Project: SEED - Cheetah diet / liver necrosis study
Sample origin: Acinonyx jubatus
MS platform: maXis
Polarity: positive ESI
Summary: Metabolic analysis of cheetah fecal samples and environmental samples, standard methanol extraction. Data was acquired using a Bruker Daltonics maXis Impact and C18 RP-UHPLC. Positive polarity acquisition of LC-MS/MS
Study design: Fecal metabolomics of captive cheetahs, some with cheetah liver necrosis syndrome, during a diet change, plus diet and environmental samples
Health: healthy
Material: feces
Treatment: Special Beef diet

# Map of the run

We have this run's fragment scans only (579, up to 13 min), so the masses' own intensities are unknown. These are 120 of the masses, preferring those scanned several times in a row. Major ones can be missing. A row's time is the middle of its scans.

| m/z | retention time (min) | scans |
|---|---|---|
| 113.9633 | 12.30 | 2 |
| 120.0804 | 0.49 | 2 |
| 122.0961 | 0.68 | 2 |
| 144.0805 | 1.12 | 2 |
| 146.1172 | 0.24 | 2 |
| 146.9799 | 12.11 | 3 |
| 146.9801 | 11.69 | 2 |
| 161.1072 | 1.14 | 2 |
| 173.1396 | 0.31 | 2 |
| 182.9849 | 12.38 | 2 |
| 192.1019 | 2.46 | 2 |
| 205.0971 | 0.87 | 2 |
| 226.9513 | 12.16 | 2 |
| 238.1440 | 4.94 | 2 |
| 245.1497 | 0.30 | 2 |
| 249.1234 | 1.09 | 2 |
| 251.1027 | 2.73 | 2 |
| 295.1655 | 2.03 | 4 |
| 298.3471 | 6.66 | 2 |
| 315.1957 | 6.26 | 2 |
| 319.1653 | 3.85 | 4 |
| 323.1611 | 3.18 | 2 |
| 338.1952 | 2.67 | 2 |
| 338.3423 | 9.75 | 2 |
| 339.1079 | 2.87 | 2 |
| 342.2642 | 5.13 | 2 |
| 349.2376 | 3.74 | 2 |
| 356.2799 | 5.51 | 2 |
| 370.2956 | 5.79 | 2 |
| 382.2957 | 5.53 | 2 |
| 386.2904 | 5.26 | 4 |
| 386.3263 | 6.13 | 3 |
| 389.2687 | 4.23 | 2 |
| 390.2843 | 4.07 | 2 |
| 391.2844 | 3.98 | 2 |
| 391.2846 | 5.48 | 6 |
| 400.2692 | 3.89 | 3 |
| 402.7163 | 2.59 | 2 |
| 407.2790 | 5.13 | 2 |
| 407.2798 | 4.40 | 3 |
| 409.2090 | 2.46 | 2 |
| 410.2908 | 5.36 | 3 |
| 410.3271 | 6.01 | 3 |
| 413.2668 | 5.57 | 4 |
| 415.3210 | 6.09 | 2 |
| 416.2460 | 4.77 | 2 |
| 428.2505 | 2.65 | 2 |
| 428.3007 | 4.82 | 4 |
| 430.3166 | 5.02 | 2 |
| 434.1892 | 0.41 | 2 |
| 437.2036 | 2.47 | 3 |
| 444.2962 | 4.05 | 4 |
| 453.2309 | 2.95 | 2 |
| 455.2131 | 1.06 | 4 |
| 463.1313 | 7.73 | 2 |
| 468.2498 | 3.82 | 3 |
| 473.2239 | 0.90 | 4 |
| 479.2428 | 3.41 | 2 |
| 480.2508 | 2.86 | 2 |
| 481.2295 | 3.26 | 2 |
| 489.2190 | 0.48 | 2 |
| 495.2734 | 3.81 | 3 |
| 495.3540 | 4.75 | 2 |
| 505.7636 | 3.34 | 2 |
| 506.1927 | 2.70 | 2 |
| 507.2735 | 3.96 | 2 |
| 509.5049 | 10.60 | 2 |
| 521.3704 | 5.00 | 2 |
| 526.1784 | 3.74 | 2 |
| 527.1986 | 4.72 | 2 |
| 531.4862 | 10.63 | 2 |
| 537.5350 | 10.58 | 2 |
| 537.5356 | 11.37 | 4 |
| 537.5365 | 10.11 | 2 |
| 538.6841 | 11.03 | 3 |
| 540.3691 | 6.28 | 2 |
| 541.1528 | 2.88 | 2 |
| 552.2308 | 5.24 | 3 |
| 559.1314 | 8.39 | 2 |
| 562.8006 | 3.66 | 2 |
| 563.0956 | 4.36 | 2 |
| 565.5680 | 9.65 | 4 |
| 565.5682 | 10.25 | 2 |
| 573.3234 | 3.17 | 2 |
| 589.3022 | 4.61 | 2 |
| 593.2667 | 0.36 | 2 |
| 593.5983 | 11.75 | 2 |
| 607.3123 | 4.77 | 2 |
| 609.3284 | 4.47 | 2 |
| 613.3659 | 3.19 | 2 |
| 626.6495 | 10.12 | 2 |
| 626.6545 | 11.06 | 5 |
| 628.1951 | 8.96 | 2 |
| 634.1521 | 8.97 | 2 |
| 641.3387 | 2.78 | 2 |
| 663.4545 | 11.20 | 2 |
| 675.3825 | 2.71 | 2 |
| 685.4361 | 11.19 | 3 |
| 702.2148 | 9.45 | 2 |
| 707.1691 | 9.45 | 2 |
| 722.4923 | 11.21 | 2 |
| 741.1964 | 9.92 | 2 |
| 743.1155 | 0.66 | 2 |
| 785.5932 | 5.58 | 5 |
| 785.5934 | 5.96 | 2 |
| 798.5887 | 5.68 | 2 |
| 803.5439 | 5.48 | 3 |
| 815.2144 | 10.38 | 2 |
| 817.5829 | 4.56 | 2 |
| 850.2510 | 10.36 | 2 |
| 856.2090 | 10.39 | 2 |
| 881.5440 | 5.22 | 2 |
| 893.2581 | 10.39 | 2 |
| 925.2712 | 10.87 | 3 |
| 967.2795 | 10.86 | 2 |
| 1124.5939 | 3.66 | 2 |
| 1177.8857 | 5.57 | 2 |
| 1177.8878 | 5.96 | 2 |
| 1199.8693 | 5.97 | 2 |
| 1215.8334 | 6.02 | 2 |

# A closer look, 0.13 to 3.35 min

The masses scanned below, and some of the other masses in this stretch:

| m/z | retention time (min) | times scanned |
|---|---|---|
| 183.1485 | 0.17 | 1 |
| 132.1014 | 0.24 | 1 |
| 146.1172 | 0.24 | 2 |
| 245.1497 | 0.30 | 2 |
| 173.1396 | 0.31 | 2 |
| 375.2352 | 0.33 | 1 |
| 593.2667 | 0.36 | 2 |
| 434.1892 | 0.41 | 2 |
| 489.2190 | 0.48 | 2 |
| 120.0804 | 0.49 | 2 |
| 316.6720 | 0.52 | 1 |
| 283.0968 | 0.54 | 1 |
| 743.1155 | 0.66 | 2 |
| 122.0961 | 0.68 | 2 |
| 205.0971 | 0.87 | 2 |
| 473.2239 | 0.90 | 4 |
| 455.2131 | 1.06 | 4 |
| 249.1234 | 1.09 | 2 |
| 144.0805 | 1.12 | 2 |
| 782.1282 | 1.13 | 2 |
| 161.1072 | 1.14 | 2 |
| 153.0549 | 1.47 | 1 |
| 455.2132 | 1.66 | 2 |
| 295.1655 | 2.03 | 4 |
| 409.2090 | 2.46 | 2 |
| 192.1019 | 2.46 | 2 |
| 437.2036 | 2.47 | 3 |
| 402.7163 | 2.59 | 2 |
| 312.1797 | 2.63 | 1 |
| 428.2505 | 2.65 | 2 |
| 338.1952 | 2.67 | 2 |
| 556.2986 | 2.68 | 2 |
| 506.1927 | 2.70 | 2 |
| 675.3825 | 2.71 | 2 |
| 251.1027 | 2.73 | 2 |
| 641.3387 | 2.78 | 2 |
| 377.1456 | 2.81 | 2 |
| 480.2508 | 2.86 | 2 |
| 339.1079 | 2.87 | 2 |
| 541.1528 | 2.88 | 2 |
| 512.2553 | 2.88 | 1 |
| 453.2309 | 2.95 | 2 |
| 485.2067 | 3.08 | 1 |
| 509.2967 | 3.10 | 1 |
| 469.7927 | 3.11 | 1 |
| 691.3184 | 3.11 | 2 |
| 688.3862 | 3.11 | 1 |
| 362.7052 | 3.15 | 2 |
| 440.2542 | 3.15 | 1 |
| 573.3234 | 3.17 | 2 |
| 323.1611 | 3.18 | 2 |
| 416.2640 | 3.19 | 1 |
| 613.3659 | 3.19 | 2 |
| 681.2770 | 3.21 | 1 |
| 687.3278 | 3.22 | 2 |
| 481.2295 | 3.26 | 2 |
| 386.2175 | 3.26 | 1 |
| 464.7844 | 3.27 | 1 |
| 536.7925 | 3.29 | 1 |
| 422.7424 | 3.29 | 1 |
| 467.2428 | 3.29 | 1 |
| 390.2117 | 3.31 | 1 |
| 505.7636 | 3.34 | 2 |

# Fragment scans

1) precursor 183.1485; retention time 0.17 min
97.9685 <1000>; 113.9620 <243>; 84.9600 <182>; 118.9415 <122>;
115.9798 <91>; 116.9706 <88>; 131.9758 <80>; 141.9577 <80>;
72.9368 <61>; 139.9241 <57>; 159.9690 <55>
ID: Reads as inorganic or metal-containing ion. (p = 0.80)

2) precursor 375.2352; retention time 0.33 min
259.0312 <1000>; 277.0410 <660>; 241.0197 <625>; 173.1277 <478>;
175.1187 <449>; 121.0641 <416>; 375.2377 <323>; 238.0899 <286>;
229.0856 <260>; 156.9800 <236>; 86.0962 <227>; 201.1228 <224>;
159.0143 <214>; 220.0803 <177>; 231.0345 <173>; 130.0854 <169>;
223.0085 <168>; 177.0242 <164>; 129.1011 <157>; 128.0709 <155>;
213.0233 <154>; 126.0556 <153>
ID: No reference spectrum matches. No confident formula. Low-mass fragments fit 173.1277 C8H17N2O2+, 128.0709 C6H10NO2+, 121.0641 C8H9O+, 86.0962 C5H12N+. Commonly read as 86.0962 (leucine or isoleucine immonium), though other structures fit.

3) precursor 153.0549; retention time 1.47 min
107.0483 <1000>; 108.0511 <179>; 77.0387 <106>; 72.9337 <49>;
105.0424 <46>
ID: Tentatively 4-hydroxyphenylacetic acid, O=C(O)Cc1ccc(O)cc1 or a related isomer (C8H8O3, [M+H]+). (p = 0.52).
Peak formulas, by exact mass:
m/z 77.0387 C6H5+ loss of C2H4O3
m/z 107.0483 C7H7O+ loss of CH2O2
Structure candidates for C8H8O3 [M+H]+, most likely first:
4-hydroxyphenylacetic acid, O=C(O)Cc1ccc(O)cc1: 0.37
none of these: 0.63

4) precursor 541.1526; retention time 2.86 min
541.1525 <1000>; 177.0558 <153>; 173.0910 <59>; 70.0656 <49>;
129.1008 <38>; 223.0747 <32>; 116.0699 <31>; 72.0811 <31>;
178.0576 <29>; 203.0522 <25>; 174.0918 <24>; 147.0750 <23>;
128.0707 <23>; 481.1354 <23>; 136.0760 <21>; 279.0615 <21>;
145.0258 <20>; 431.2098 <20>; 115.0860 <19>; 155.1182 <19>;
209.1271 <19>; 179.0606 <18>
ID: Ion C23H23FN8O5P+; neutral C23H22FN8O5P, RDBE 17; structure open.
Peak formulas, by exact mass:
m/z 70.0656 C4H8N+
m/z 72.0811 C4H10N+
m/z 115.0860 C5H11N2O+
m/z 116.0699 C5H10NO2+
m/z 128.0707 C6H10NO2+
m/z 155.1182 C8H15N2O+
m/z 279.0615 C13H7N6O2+
m/z 541.1525 C23H23FN8O5P+ precursor

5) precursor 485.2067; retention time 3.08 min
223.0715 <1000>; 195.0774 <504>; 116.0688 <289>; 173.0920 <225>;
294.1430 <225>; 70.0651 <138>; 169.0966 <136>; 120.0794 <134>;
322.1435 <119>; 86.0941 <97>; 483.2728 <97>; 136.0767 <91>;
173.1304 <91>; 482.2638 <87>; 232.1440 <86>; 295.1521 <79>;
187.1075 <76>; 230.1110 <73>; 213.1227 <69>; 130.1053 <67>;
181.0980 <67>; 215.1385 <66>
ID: Tentative composition C21H33N4O7S+. (p = 0.56).
Peak formulas, by exact mass:
m/z 70.0651 C4H8N+
m/z 169.0966 C8H13N2O2+
m/z 173.0920 C7H13N2O3+
m/z 187.1075 C8H15N2O3+
m/z 213.1227 C10H17N2O3+
m/z 215.1385 C10H19N2O3+
m/z 223.0715 C10H11N2O4+
m/z 232.1440 C13H18N3O+
Structure candidates for C21H32N4O7S [M+H]+, most likely first:
CC(C)C(N)C(=O)NC(Cc1ccc(O)cc1)C(=O)N1CCCC1C(=O)NCCS(=O)(=O)O (in silico): 0.06
CC(C)C(NC(=O)C(N)Cc1ccc(O)cc1)C(=O)N1CCCC1C(=O)NCCS(=O)(=O)O (in silico): 0.04
none of these: 0.90

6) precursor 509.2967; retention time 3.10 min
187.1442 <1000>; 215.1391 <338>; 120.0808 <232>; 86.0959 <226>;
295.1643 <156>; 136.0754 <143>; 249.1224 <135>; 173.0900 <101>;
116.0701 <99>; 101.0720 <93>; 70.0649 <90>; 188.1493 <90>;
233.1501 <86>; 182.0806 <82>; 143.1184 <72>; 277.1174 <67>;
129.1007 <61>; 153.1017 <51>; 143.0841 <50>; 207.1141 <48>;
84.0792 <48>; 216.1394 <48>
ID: Likely formula C25H40N4O7 ([M+H]+, ion C25H41N4O7+). (p = 0.86).
Peak formulas, by exact mass:
m/z 70.0649 C4H8N+
m/z 86.0959 C5H12N+
m/z 116.0701 C5H10NO2+
m/z 120.0808 C8H10N+
m/z 136.0754 C8H10NO+
m/z 143.1184 C7H15N2O+
m/z 153.1017 C8H13N2O+
m/z 182.0806 C9H12NO3+
m/z 187.1442 C9H19N2O2+
m/z 215.1391 C10H19N2O3+
m/z 249.1224 C13H17N2O3+
m/z 277.1174 C14H17N2O4+
m/z 295.1643 C15H23N2O4+

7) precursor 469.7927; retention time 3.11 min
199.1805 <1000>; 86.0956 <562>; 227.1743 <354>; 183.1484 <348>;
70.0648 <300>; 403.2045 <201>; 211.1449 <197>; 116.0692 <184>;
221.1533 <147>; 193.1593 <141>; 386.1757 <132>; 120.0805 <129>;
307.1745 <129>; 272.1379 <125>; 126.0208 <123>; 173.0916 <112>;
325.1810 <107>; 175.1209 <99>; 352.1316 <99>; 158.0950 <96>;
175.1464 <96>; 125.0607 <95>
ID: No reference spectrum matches. No confident formula. Low-mass fragments fit 173.0916 C7H13N2O3+, 120.0805 C8H10N+, 86.0956 C5H12N+, 70.0648 C4H8N+. Commonly read as 70.0648 (proline immonium), though other structures fit.

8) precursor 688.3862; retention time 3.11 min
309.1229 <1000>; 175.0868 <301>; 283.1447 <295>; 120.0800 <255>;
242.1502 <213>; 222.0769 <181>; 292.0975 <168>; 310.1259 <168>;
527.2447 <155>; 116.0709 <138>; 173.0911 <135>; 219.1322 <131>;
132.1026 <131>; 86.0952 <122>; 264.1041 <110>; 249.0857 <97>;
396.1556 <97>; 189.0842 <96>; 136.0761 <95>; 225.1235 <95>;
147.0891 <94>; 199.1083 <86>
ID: Tentative composition C30H54N7O11+. (p = 0.53).
Peak formulas, by exact mass:
m/z 116.0709 C5H10NO2+
m/z 120.0800 C8H10N+
m/z 132.1026 C6H14NO2+
m/z 136.0761 C8H10NO+
m/z 173.0911 C7H13N2O3+
m/z 175.0868 C10H11N2O+
m/z 222.0769 C12H8N5+
m/z 225.1235 C11H17N2O3+
m/z 242.1502 C11H20N3O3+
m/z 249.0857 C12H13N2O4+
m/z 292.0975 C6H18N3O10+
m/z 309.1229 C18H17N2O3+
m/z 527.2447 C22H35N6O9+ loss of C8H19NO2

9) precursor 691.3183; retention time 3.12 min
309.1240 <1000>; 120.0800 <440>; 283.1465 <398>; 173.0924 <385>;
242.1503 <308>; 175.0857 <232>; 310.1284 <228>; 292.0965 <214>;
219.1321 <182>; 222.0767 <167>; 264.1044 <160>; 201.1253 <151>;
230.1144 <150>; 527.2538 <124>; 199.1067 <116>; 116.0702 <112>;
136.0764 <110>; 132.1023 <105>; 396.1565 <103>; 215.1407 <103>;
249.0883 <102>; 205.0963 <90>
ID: Tentative composition C33H47N4O12+. This scan alone may not settle the call. (p = 0.69).
Peak formulas, by exact mass:
m/z 116.0702 C5H10NO2+
m/z 120.0800 C8H10N+
m/z 132.1023 C6H14NO2+
m/z 136.0764 C8H10NO+
m/z 173.0924 C7H13N2O3+
m/z 175.0857 C10H11N2O+
m/z 199.1067 C9H15N2O3+
m/z 201.1253 C12H15N3+•
m/z 205.0963 C11H13N2O2+
m/z 215.1407 C13H17N3+•
m/z 242.1503 C11H20N3O3+
m/z 249.0883 C15H11N3O+•
m/z 283.1465 C22H19+
m/z 292.0965 C18H14NO3+
m/z 396.1565 C23H24O6+•

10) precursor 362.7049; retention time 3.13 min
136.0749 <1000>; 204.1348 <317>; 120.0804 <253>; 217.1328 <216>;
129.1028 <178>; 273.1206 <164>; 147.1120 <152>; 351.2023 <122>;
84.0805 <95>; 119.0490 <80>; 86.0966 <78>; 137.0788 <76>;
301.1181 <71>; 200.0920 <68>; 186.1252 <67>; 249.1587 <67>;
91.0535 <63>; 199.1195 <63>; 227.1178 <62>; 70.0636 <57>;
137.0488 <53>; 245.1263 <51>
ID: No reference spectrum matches. No confident formula. Low-mass fragments fit 147.1120 C6H15N2O2+, 120.0804 C8H10N+, 91.0535 C7H7+, 86.0966 C5H12N+, 84.0805 C5H10N+. Commonly read as 120.0804 (phenylalanine immonium), though other structures fit.

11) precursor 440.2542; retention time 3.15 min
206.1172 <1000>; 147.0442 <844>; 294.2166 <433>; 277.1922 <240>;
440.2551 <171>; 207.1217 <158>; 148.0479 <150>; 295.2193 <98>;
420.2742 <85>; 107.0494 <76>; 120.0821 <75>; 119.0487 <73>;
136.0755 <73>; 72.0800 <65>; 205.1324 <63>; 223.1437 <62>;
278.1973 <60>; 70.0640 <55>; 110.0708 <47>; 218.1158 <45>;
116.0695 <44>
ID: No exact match. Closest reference: Dicoumaroyl Spermidine, O=C(C=Cc1ccc(O)cc1)NCCCCNCCCNC(=O)C=Cc1ccc(O)cc1 ([M+H]+ 438.2387), shifted by +2.0157 (+H2). That gives C25H33N3O4 ([M+H]+). The link is tentative.
Peak formulas, by exact mass:
m/z 72.0800 C4H10N+
m/z 119.0487 C8H7O+
m/z 147.0442 C9H7O2+
m/z 205.1324 C12H17N2O+
m/z 206.1172 C12H16NO2+
m/z 223.1437 C12H19N2O2+
m/z 294.2166 C16H28N3O2+ loss of C9H6O2
m/z 440.2551 C25H34N3O4+ precursor

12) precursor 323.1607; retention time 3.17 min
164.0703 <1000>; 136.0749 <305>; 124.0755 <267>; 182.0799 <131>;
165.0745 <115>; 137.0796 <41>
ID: Tentative composition C16H23N2O5+. (p = 0.51).
Peak formulas, by exact mass:
m/z 124.0755 C7H10NO+ loss of C9H13NO4
m/z 136.0749 C8H10NO+ loss of C8H13NO4
m/z 164.0703 C9H10NO2+ loss of C7H13NO3
m/z 182.0799 C9H12NO3+ loss of C7H11NO2

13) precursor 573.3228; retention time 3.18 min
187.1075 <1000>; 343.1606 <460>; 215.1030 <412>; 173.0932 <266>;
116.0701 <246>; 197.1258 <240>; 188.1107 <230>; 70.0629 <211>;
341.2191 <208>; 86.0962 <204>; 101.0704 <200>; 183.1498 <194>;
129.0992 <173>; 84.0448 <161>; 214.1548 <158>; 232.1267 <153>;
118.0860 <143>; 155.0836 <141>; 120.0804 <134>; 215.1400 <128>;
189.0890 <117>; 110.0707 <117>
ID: Likely formula C25H44N6O9 ([M+H]+, ion C25H45N6O9+). (p = 0.87). Likely class: Carboxylic acids and derivatives.
Peak formulas, by exact mass:
m/z 84.0448 C4H6NO+
m/z 86.0962 C5H12N+
m/z 101.0704 C4H9N2O+
m/z 110.0707 C5H8N3+
m/z 116.0701 C5H10NO2+
m/z 118.0860 C5H12NO2+
m/z 120.0804 C8H10N+
m/z 187.1075 C8H15N2O3+
m/z 189.0890 C10H11N3O+•
m/z 197.1258 C8H15N5O+•
m/z 214.1548 C10H20N3O2+
m/z 341.2191 C18H31NO5+•
m/z 343.1606 C14H23N4O6+
Structure candidates for C25H44N6O9 [M+H]+, most likely first:
CC(C)CC(NC(=O)C(CCC(N)=O)NC(=O)C(NC(=O)C(N)CC(=O)O)C(C)C)C(=O)NC(C(=O)O)C(C)C (in silico): 0.07
CCC(C)C(NC(=O)C(CCC(N)=O)NC(=O)C(NC(=O)C(N)CC(=O)O)C(C)C)C(=O)NC(C(=O)O)C(C)C (in silico): 0.04
none of these: 0.89

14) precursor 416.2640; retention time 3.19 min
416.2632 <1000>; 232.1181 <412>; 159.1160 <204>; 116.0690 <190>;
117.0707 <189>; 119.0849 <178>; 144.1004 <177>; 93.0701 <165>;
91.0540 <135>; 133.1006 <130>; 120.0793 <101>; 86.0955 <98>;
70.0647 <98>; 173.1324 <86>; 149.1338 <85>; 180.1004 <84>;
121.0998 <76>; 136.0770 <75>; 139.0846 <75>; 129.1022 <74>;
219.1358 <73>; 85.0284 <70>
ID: Tentative composition C21H38NO7+.

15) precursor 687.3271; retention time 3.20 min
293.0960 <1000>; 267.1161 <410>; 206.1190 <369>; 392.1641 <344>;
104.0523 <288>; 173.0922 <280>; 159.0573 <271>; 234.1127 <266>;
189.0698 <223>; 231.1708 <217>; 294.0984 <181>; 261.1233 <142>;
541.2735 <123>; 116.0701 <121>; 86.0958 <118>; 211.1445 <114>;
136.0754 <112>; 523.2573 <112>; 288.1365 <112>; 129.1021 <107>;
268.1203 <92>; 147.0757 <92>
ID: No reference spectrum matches. No confident formula. Low-mass fragments fit 173.0922 C7H13N2O3+, 147.0757 C5H11N2O3+, 136.0754 C8H10NO+, 129.1021 C6H13N2O+, 116.0701 C5H10NO2+, 86.0958 C5H12N+.

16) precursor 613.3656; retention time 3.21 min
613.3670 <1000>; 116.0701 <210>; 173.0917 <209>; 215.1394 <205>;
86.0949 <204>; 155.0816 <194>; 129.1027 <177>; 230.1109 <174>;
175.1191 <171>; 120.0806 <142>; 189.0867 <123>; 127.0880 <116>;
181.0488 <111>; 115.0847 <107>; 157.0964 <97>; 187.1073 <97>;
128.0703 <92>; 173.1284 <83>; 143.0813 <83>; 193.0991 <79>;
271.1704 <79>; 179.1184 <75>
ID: Likely formula C27H48N8O8 ([M+H]+, ion C27H49N8O8+). This scan alone may not settle the call. (p = 0.80).
Peak formulas, by exact mass:
m/z 116.0701 C5H10NO2+
m/z 120.0806 C8H10N+
m/z 128.0703 C6H10NO2+
m/z 129.1027 C6H13N2O+
m/z 143.0813 C6H11N2O2+
m/z 155.0816 C7H11N2O2+
m/z 157.0964 C7H13N2O2+
m/z 173.0917 C7H13N2O3+
m/z 173.1284 C8H17N2O2+
m/z 175.1191 C6H15N4O2+
m/z 179.1184 C10H15N2O+
m/z 181.0488 C9H9O4+
m/z 187.1073 C8H15N2O3+
m/z 189.0867 C7H13N2O4+
m/z 215.1394 C10H19N2O3+
m/z 230.1109 C7H14N6O3+•
m/z 613.3670 C27H49N8O8+ precursor

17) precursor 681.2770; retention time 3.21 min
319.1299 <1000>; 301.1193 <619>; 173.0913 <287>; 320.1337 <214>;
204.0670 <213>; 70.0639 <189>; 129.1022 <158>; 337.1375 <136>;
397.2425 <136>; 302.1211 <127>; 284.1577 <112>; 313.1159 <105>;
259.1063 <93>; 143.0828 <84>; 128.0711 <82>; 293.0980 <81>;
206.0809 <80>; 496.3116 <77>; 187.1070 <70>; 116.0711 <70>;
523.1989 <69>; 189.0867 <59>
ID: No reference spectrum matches. No confident formula. Low-mass fragments fit 173.0913 C7H13N2O3+, 129.1022 C6H13N2O+.

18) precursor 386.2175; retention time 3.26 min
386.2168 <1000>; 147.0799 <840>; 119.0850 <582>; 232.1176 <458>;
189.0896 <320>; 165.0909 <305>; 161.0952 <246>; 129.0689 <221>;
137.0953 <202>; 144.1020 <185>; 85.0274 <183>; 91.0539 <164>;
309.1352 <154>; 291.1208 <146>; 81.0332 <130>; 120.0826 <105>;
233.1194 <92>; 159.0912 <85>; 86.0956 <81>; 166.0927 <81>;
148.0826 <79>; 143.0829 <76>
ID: Likely formula C19H31NO7 ([M+H]+, ion C19H32NO7+). (p = 0.81).
Peak formulas, by exact mass:
m/z 81.0332 C5H5O+
m/z 85.0274 C4H5O2+
m/z 86.0956 C5H12N+
m/z 91.0539 C7H7+
m/z 119.0850 C9H11+
m/z 129.0689 C10H9+
m/z 137.0953 C9H13O+
m/z 144.1020 C7H14NO2+
m/z 147.0799 C10H11O+
m/z 161.0952 C11H13O+
m/z 165.0909 C10H13O2+
m/z 189.0896 C12H13O2+
m/z 232.1176 C10H18NO5+ loss of C9H14O2
m/z 386.2168 C19H32NO7+ precursor

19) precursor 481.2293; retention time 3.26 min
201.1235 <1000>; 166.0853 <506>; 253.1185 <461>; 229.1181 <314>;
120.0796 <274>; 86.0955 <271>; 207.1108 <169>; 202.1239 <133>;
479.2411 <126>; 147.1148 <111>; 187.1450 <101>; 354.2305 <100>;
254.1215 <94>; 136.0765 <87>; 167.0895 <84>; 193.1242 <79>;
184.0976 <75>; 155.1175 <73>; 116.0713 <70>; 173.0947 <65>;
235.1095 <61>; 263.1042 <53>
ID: Composition C22H33N4O8+; not identified further. Possibly formed in the source. (p = 1.00).
Peak formulas, by exact mass:
m/z 86.0955 C5H12N+
m/z 116.0713 C5H10NO2+
m/z 120.0796 C8H10N+
m/z 155.1175 C8H15N2O+
m/z 166.0853 C9H12NO2+
m/z 201.1235 C9H17N2O3+
m/z 229.1181 C10H17N2O4+
m/z 253.1185 C12H17N2O4+

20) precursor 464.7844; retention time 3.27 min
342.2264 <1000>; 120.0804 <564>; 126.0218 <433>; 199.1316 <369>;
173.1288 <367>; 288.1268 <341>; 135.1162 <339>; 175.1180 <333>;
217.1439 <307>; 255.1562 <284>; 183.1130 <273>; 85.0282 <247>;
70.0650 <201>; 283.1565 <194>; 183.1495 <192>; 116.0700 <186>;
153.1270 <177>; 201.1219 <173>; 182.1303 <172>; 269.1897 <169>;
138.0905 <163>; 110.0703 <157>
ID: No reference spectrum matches. No confident formula. Low-mass fragments fit 153.1270 C10H17O+, 135.1162 C10H15+, 120.0804 C8H10N+, 116.0700 C5H10NO2+, 85.0282 C4H5O2+, 70.0650 C4H8N+. Commonly read as 120.0804 (phenylalanine immonium), 70.0650 (proline immonium), though other structures fit.

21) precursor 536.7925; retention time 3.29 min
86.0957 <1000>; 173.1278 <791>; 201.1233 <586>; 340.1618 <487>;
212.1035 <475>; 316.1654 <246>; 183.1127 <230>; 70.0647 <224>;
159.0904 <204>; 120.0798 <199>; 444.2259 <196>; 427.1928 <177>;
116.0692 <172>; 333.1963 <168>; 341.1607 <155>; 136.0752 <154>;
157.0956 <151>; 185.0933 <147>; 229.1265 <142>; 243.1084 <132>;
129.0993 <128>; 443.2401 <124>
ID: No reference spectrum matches. No confident formula. Low-mass fragments fit 173.1278 C8H17N2O2+, 136.0752 C8H10NO+, 86.0957 C5H12N+, 70.0647 C4H8N+. Commonly read as 136.0752 (tyrosine immonium), 86.0957 (leucine or isoleucine immonium), 70.0647 (proline immonium), though other structures fit.

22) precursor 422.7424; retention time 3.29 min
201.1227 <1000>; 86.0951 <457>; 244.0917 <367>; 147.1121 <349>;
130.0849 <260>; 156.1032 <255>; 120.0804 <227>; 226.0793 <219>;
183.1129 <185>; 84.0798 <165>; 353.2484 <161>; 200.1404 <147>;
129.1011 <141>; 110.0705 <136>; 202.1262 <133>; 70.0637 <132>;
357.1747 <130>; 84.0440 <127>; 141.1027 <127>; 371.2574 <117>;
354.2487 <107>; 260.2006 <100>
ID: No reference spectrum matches. No confident formula. Low-mass fragments fit 147.1121 C6H15N2O2+, 120.0804 C8H10N+, 110.0705 C5H8N3+, 84.0440 C4H6NO+. Commonly read as 120.0804 (phenylalanine immonium), though other structures fit.

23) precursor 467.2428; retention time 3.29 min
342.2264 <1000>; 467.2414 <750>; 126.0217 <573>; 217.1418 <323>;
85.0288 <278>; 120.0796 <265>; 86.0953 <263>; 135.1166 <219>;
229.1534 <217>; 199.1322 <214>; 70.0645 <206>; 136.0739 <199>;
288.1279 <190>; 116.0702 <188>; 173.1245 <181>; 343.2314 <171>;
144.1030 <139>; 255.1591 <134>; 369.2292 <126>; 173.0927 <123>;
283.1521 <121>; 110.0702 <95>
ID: Likely formula C20H38N2O8S ([M+H]+, ion C20H39N2O8S+). (p = 0.90).
Peak formulas, by exact mass:
m/z 70.0645 C4H8N+
m/z 85.0288 C4H5O2+
m/z 86.0953 C5H12N+
m/z 116.0702 C5H10NO2+
m/z 120.0796 C8H10N+
m/z 126.0217 C2H8NO3S+
m/z 135.1166 C10H15+
m/z 199.1322 C11H19O3+
m/z 229.1534 C11H21N2O3+
m/z 255.1591 C14H23O4+
m/z 342.2264 C18H32NO5+ loss of C2H7NO3S
m/z 369.2292 C17H37O6S+ loss of C3H2N2O2
m/z 467.2414 C20H39N2O8S+ precursor
Structure candidates for C20H38N2O8S [M+H]+, most likely first:
C[N+](C)(C)CC(CC(=O)[O-])OC(=O)CCCCCCCCCC(=O)NCCS(=O)(=O)O (in silico): 0.23
none of these: 0.77

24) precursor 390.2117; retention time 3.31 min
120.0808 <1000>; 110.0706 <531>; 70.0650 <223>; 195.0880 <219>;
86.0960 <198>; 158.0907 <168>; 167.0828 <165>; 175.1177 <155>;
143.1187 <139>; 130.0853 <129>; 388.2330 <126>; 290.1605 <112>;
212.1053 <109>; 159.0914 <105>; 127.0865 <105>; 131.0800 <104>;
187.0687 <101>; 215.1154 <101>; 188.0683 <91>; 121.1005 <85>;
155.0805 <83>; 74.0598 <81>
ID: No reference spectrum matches. No confident formula. Low-mass fragments fit 159.0914 C10H11N2+, 127.0865 C6H11N2O+, 121.1005 C9H13+, 120.0808 C8H10N+, 110.0706 C5H8N3+, 86.0960 C5H12N+, 74.0598 C3H8NO+, 70.0650 C4H8N+. Commonly read as 120.0808 (phenylalanine immonium), 110.0706 (histidine immonium), 86.0960 (leucine or isoleucine immonium), though other structures fit.

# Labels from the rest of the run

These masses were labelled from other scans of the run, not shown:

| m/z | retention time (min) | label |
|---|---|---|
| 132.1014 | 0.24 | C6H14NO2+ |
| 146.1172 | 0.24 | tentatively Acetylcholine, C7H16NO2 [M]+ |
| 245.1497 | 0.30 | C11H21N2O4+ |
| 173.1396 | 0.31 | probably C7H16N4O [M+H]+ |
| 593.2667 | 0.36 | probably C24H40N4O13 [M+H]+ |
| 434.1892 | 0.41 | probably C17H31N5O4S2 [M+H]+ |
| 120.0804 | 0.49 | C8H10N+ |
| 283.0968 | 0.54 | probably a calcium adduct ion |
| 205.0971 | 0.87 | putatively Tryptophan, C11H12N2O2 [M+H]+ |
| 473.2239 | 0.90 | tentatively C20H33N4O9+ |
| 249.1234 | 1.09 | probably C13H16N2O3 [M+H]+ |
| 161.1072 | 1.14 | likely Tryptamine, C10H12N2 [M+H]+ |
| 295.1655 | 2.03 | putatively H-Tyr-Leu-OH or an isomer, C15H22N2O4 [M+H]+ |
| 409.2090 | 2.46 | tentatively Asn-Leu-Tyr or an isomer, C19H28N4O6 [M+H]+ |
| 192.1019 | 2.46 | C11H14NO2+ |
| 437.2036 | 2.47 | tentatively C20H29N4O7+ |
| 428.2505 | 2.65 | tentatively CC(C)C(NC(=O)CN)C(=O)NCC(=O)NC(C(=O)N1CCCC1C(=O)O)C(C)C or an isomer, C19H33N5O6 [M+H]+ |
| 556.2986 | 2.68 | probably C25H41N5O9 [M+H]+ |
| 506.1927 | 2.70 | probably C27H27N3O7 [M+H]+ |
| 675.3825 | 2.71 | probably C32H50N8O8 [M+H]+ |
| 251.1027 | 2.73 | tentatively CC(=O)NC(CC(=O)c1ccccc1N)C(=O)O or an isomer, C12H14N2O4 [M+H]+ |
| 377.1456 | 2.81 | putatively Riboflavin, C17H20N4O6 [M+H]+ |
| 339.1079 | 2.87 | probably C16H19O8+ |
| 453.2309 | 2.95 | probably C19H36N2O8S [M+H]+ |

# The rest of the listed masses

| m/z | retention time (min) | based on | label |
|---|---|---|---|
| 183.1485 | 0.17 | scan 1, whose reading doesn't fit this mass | unknown |
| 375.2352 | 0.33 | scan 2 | unknown |
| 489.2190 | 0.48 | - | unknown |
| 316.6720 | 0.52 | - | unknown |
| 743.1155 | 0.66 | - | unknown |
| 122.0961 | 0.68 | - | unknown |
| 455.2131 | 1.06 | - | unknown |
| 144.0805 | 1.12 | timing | probably [M+H-NH3]+ of the molecule that gives 161.1072 (likely Tryptamine) |
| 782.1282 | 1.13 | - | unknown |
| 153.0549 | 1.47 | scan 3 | tentatively 4-hydroxyphenylacetic acid or an isomer, C8H8O3 [M+H]+ |
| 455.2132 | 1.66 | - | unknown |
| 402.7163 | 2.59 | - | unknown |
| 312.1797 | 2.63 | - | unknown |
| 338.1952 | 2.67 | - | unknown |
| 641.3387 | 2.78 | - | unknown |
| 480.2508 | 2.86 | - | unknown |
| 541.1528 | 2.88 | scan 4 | C23H23FN8O5P+ |
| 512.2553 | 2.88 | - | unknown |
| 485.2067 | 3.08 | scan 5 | tentatively C21H33N4O7S+ |
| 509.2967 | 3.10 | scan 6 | probably C25H40N4O7 [M+H]+ |
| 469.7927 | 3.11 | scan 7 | unknown |
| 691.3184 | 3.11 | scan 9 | tentatively C33H47N4O12+ |
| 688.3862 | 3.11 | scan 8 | tentatively C30H54N7O11+ |
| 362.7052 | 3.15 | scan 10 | unknown |
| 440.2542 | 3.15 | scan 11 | probably C25H33N3O4 [M+H]+ |
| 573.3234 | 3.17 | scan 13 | probably C25H44N6O9 [M+H]+ |
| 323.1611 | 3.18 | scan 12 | tentatively C16H23N2O5+ |
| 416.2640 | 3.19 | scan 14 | tentatively C21H38NO7+ |
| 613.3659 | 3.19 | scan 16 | probably C27H48N8O8 [M+H]+ |
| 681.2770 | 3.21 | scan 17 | unknown |
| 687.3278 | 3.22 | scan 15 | unknown |
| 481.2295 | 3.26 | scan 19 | C22H33N4O8+ |
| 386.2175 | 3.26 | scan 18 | probably C19H31NO7 [M+H]+ |
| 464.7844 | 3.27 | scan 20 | unknown |
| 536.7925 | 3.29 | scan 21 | unknown |
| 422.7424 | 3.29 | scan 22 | unknown |
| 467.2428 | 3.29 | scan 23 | probably C20H38N2O8S [M+H]+ |
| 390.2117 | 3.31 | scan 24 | unknown |
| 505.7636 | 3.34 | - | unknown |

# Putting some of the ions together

- At 1.14 min, 2 masses probably come from one molecule, likely Tryptamine (C10H12N2): 161.1072 [M+H]+ and 144.0805 [M+H-NH3]+.